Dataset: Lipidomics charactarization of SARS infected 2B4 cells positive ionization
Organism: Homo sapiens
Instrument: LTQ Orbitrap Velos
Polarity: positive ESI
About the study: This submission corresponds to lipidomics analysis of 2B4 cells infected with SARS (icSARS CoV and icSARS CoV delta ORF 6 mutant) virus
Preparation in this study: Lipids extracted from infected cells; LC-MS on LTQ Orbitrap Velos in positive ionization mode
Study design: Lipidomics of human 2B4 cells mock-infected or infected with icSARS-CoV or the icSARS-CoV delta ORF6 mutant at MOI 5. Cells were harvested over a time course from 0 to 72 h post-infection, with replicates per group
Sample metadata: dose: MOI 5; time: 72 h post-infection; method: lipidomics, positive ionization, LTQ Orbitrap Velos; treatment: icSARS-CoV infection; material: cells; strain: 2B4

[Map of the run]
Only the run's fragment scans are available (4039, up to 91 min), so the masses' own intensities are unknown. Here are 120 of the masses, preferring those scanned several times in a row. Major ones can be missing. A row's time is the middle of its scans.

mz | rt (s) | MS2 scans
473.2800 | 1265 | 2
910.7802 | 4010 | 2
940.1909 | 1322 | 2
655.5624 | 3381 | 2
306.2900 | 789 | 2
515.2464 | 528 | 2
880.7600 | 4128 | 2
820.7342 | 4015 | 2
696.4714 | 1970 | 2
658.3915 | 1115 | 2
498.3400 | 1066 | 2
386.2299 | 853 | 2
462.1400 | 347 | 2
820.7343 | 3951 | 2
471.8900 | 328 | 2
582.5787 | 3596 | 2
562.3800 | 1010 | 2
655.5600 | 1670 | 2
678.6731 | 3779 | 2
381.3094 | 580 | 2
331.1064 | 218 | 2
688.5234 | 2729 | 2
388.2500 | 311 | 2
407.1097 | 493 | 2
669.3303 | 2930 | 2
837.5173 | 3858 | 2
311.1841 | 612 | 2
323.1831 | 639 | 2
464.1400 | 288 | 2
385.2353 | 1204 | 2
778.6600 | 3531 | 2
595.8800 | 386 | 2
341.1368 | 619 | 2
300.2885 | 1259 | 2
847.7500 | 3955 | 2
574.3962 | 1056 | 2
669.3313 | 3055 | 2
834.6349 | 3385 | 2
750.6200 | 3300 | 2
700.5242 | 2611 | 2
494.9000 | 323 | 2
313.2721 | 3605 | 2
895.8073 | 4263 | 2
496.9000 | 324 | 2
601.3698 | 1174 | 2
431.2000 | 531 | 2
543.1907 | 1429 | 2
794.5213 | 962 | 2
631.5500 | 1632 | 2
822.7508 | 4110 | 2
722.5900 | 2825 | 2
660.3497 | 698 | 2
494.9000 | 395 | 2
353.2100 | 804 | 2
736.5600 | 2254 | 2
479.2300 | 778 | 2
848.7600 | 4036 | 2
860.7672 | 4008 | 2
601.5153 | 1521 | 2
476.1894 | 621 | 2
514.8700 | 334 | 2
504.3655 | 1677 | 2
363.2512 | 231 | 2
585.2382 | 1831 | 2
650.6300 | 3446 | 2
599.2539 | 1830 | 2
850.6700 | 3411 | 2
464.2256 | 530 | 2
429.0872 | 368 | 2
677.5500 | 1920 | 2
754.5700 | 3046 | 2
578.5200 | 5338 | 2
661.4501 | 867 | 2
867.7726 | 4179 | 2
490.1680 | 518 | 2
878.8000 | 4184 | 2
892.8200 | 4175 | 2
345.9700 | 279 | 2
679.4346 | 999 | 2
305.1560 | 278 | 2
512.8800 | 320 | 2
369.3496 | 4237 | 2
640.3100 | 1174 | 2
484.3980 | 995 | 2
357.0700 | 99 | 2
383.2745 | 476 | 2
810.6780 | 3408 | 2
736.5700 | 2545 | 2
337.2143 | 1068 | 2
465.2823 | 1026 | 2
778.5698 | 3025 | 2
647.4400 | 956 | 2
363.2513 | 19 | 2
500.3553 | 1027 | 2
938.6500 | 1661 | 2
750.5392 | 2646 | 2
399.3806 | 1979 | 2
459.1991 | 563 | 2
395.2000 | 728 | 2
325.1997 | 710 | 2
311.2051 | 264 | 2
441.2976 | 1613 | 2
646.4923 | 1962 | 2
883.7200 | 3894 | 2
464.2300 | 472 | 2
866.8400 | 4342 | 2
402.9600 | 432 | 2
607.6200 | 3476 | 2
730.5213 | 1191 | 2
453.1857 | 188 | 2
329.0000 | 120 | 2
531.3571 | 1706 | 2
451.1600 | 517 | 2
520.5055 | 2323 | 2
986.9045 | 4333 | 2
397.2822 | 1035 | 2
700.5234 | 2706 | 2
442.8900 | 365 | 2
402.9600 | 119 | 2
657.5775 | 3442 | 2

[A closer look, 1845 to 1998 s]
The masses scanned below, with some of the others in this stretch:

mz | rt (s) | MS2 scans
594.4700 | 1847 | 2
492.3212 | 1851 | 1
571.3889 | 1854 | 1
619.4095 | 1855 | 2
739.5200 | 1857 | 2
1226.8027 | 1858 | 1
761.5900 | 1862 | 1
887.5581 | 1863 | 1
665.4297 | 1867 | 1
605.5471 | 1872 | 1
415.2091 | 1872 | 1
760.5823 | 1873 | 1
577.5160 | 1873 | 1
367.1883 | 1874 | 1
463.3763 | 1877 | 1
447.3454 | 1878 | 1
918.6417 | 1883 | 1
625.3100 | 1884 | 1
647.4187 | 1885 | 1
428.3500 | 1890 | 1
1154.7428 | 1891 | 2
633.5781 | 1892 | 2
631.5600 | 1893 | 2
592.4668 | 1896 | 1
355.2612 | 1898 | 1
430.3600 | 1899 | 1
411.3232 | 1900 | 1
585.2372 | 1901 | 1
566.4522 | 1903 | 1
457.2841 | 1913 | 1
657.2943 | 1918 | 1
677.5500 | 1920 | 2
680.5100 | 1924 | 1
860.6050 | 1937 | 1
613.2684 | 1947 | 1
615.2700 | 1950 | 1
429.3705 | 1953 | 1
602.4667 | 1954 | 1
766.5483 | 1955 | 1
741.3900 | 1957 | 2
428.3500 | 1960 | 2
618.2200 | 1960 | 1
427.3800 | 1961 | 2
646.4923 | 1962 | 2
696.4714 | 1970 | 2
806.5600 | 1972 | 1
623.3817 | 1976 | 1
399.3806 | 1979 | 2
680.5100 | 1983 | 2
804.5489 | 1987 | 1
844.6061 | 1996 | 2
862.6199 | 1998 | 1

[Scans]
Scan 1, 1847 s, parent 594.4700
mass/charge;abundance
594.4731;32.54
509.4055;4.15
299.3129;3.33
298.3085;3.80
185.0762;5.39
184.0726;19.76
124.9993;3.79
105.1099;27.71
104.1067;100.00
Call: Best ion formula, uncertain: C35H64NO6+. This scan alone may not settle the call. (p = 0.78).
Fragment ions: m/z 104.1067 C5H14NO+; m/z 594.4731 precursor

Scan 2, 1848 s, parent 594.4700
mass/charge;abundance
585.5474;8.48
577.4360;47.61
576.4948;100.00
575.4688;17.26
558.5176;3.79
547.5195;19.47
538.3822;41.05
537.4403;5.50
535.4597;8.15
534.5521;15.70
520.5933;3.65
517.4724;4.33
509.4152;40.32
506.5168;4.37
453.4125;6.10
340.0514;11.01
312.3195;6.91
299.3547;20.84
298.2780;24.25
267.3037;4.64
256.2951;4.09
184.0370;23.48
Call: Best ion formula, uncertain: C35H64NO6+.

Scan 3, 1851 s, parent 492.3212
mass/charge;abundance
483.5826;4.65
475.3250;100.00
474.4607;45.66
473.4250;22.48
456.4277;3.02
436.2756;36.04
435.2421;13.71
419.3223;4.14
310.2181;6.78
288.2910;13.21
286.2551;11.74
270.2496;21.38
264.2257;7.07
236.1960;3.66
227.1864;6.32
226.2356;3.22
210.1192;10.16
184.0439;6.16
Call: Best ion formula, uncertain: C28H47NO4P+. Another ion of the same compound would help confirm this.

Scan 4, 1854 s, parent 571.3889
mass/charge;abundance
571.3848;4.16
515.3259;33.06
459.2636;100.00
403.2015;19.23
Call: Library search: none. Candidate ion formulas, none certain: C35H56O4P+, score 0.12. Neutral losses: C4H8 to 515.3259.

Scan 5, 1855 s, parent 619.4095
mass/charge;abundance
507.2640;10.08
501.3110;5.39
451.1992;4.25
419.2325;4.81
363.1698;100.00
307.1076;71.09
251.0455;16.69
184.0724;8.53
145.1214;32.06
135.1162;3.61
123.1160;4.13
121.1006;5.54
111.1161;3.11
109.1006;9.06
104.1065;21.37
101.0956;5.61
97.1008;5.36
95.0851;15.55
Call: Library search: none. No confident formula. Small ions: 145.1214 C8H17O2+, 121.1006 C9H13+, 109.1006 C8H13+, 104.1065 C5H14NO+, 101.0956 C6H13O+, 97.1008 C7H13+, 95.0851 C7H11+. Often a marker: 104.1065 (choline); isomers are possible.

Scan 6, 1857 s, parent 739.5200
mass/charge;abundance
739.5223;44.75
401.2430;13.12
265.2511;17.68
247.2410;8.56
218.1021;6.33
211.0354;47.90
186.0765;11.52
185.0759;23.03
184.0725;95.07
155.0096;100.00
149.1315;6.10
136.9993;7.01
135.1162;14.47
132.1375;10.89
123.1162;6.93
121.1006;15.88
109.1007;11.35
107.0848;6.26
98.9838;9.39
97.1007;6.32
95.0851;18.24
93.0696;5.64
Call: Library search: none. Candidate ion formulas, none certain: C37H76N2O10P+, score 0.09. Small ions: 149.1315 C11H17+, 135.1162 C10H15+, 132.1375 C7H18NO+, 123.1162 C9H15+, 121.1006 C9H13+, 109.1007 C8H13+, 107.0848 C8H11+, 97.1007 C7H13+, 95.0851 C7H11+, 93.0696 C7H9+.

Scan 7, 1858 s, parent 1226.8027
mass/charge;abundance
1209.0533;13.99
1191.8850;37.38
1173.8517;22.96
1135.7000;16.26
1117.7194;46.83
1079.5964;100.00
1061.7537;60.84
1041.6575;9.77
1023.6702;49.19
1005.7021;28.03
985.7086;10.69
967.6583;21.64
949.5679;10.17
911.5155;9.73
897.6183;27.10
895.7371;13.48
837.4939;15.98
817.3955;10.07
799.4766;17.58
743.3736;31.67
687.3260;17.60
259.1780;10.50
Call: Best ion formula, uncertain: C61H109N11NaO13+. (p = 0.56).
Fragment ions: m/z 1041.6575 C54H89N8O12+

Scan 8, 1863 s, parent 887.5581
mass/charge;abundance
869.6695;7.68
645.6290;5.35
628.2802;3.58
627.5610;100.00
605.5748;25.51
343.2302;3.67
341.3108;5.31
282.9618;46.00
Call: Ion C47H84O13P+, likely [M+H]+ of C47H83O13P; structure open. This scan alone may not settle the call. (p = 0.72)

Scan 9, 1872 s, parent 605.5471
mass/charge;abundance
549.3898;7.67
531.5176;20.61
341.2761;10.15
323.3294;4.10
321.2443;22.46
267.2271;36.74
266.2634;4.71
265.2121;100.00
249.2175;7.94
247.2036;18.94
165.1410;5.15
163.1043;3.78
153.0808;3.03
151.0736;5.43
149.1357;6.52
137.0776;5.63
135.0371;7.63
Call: The ion is C39H73O4+. This scan alone may not settle the call.

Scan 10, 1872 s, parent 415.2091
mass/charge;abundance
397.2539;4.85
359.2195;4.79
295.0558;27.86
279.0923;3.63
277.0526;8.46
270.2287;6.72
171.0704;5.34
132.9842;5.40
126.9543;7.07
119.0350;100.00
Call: Best ion formula, uncertain: C24H31O6+. This scan alone may not settle the call.

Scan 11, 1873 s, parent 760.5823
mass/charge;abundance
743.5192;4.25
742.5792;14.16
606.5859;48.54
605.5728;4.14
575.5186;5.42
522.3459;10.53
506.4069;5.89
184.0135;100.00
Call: The ion is C42H83NO8P+. This scan alone may not settle the call.

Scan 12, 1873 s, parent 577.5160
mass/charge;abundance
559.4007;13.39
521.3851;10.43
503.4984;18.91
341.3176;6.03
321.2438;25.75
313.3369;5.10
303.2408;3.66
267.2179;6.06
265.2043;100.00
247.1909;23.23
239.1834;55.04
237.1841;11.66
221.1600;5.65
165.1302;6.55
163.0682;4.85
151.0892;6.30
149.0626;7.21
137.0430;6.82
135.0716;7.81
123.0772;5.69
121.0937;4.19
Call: The ion is C37H69O4+. This scan alone may not settle the call.

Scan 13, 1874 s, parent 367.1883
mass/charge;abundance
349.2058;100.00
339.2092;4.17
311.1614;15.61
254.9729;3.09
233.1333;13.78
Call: The ion is C23H27O4+. This scan alone may not settle the call. Much of the strong signal is not assigned to this ion.

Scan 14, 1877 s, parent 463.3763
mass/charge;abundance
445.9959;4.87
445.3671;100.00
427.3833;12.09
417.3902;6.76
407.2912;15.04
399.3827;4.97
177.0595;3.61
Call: Ion C29H51O4+, likely [M+H]+ of C29H50O4; structure open. This scan alone may not settle the call. (p = 0.82).
Structure candidates for C29H50O4 [M+H]+, most likely first: CC1=C(C)C(=O)C2(CCC(C)(O)CCCC(C)CCCC(C)CCCC(C)C)OC2(C)C1=O, p=11%; Alpha-Tocospiro A, CC(=O)C1(O)C(C)=C(C)C(=O)C12CCC(C)(CCCC(C)CCCC(C)CCCC(C)C)O2, p=10%; CC1=C(CCC(C)(O)CCCC(C)CCCC(C)CCCC(C)C)C(=O)C2(C)OC2(C)C1=O, p=10%; CC(=O)C12OC(C)(CCCC(C)CCCC(C)CCCC(C)C)CCC1(O)C(=O)C(C)=C2C, p=5%; CC1=C2CCC(C)(CCCC(C)CCCC(C)CCCC(C)C)OC23OC3(C)C(C)(O)C1=O, p=3%; something else, p=61%
Fragment ions: m/z 445.3671 C29H49O3+ (loss of H2O)

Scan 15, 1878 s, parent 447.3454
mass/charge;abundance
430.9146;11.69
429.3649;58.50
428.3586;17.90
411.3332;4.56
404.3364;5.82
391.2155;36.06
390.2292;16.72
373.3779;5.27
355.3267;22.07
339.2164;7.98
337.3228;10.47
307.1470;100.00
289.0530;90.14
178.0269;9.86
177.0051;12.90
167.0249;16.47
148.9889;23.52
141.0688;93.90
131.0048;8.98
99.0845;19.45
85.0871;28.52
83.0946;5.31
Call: Best ion formula, uncertain: C28H47O4+. This scan alone may not settle the call. Much of the strong signal is not assigned to this ion.

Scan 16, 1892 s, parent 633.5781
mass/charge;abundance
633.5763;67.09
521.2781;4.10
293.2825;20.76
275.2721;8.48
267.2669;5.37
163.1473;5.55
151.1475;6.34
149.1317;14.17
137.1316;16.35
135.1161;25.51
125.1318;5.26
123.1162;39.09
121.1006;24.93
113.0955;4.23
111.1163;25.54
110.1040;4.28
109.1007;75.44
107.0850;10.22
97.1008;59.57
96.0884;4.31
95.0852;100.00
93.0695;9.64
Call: Best ion formula, uncertain: C41H77O4+. (p = 0.81).
Fragment ions: m/z 93.0695 C7H9+; m/z 95.0852 C7H11+; m/z 97.1008 C7H13+; m/z 107.0850 C8H11+; m/z 109.1007 C8H13+; m/z 111.1163 C8H15+; m/z 113.0955 C7H13O+; m/z 121.1006 C9H13+; m/z 123.1162 C9H15+; m/z 125.1318 C9H17+; m/z 135.1161 C10H15+; m/z 137.1316 C10H17+; m/z 149.1317 C11H17+; m/z 151.1475 C11H19+; m/z 163.1473 C12H19+; m/z 267.2669 C18H35O+; m/z 275.2721 C20H35+; m/z 293.2825 C20H37O+; m/z 633.5763 precursor

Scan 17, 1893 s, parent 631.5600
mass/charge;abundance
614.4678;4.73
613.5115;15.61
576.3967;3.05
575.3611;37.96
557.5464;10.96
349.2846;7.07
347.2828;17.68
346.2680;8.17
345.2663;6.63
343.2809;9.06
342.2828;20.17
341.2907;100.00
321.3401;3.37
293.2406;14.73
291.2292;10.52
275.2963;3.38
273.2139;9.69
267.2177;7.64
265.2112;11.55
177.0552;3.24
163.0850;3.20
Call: The ion is C41H75O4+. This scan alone may not settle the call. Much of the strong signal is not assigned to this ion.

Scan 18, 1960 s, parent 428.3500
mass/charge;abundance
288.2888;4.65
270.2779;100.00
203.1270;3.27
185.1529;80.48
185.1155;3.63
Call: Best ion formula, uncertain: C28H46NO2+. This scan alone may not settle the call. (p = 0.83).
Fragment ions: m/z 185.1529 C11H21O2+; m/z 270.2779 C17H36NO+ (loss of C11H10O); m/z 288.2888 C17H38NO2+ (loss of C11H8)

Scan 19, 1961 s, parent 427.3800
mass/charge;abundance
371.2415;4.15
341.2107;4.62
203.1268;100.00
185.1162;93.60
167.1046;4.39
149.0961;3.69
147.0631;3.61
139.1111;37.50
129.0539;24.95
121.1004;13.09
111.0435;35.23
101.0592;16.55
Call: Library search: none. No confident formula. Small ions: 139.1111 C9H15O+, 129.0539 C6H9O3+, 121.1004 C9H13+, 111.0435 C6H7O2+, 101.0592 C5H9O2+.

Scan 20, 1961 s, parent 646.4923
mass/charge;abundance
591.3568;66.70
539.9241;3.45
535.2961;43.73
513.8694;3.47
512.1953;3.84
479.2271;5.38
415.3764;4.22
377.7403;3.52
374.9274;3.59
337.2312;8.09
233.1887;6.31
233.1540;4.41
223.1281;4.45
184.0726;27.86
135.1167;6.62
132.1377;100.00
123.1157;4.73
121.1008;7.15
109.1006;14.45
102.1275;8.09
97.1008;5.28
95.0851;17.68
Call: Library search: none. No confident formula. Small ions: 135.1167 C10H15+, 132.1377 C7H18NO+, 121.1008 C9H13+, 109.1006 C8H13+, 102.1275 C6H16N+, 97.1008 C7H13+, 95.0851 C7H11+.

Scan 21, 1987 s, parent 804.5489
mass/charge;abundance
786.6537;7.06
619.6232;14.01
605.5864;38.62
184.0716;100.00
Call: PC 38:7, C46H78NO8P, [M+H]+; phosphatidylcholine by its class-specific fragments. Sum composition; the individual chains are not resolved.
Fragment ions: m/z 184.0716 C5H15NO4P+

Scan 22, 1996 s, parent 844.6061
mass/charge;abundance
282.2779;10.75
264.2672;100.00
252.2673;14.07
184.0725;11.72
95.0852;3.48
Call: A weak lead: Hex2Cer 34:1;O2, C46H87NO13, [M+H-H2O]+. This scan alone may not settle the call. (p = 0.56).
Fragment ions: m/z 252.2673 C17H34N+; m/z 264.2672 C18H34N+; m/z 282.2779 C18H36NO+

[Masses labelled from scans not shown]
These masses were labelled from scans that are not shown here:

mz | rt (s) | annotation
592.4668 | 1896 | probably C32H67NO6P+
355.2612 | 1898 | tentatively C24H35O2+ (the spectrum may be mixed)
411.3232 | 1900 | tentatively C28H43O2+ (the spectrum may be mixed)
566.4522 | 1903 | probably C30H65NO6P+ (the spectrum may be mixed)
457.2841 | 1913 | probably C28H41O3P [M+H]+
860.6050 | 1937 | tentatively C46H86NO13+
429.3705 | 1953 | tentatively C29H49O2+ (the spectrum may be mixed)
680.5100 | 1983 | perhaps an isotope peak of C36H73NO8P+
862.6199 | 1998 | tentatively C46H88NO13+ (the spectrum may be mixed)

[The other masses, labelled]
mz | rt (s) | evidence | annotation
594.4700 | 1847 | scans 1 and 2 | tentatively C35H64NO6+
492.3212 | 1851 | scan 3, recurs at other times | tentatively C28H47NO4P+ (perhaps background, or a peak's tail)
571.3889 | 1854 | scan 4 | unassigned
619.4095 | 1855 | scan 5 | unassigned
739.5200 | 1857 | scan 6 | unassigned
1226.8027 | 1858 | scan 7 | tentatively C61H109N11NaO13+
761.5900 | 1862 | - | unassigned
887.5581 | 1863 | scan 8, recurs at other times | probably C47H83O13P [M+H]+ (perhaps background, or a peak's tail)
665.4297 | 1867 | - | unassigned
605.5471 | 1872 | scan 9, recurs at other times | probably C39H73O4+ (perhaps background, or a peak's tail)
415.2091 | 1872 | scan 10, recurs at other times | tentatively C24H31O6+ (perhaps background, or a peak's tail)
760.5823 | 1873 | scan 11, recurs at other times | probably C42H83NO8P+ (perhaps background, or a peak's tail)
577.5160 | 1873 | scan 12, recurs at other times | probably C37H69O4+ (perhaps background, or a peak's tail)
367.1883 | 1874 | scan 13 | probably C23H27O4+ (the spectrum may be mixed)
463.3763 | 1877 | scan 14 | probably C29H50O4 [M+H]+
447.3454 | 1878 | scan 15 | tentatively C28H47O4+ (the spectrum may be mixed)
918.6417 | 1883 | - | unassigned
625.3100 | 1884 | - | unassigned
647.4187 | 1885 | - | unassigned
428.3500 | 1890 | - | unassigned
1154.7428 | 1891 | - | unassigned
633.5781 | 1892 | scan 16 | tentatively C41H77O4+
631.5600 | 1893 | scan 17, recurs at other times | probably C41H75O4+ (the spectrum may be mixed) (perhaps background, or a peak's tail)
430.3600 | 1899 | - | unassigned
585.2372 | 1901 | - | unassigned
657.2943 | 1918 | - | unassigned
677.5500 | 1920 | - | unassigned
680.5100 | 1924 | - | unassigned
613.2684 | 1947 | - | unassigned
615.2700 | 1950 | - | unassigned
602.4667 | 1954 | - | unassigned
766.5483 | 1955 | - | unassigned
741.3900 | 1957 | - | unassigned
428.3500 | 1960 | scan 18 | tentatively C28H46NO2+
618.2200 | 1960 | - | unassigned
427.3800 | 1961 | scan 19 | unassigned
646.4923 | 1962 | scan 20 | unassigned
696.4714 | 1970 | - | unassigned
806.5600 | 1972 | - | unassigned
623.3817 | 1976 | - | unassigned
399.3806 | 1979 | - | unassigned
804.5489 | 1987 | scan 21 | PC 38:7, C46H78NO8P [M+H]+
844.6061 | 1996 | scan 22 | tentatively Hex2Cer 34:1;O2, C46H87NO13 [M+H-H2O]+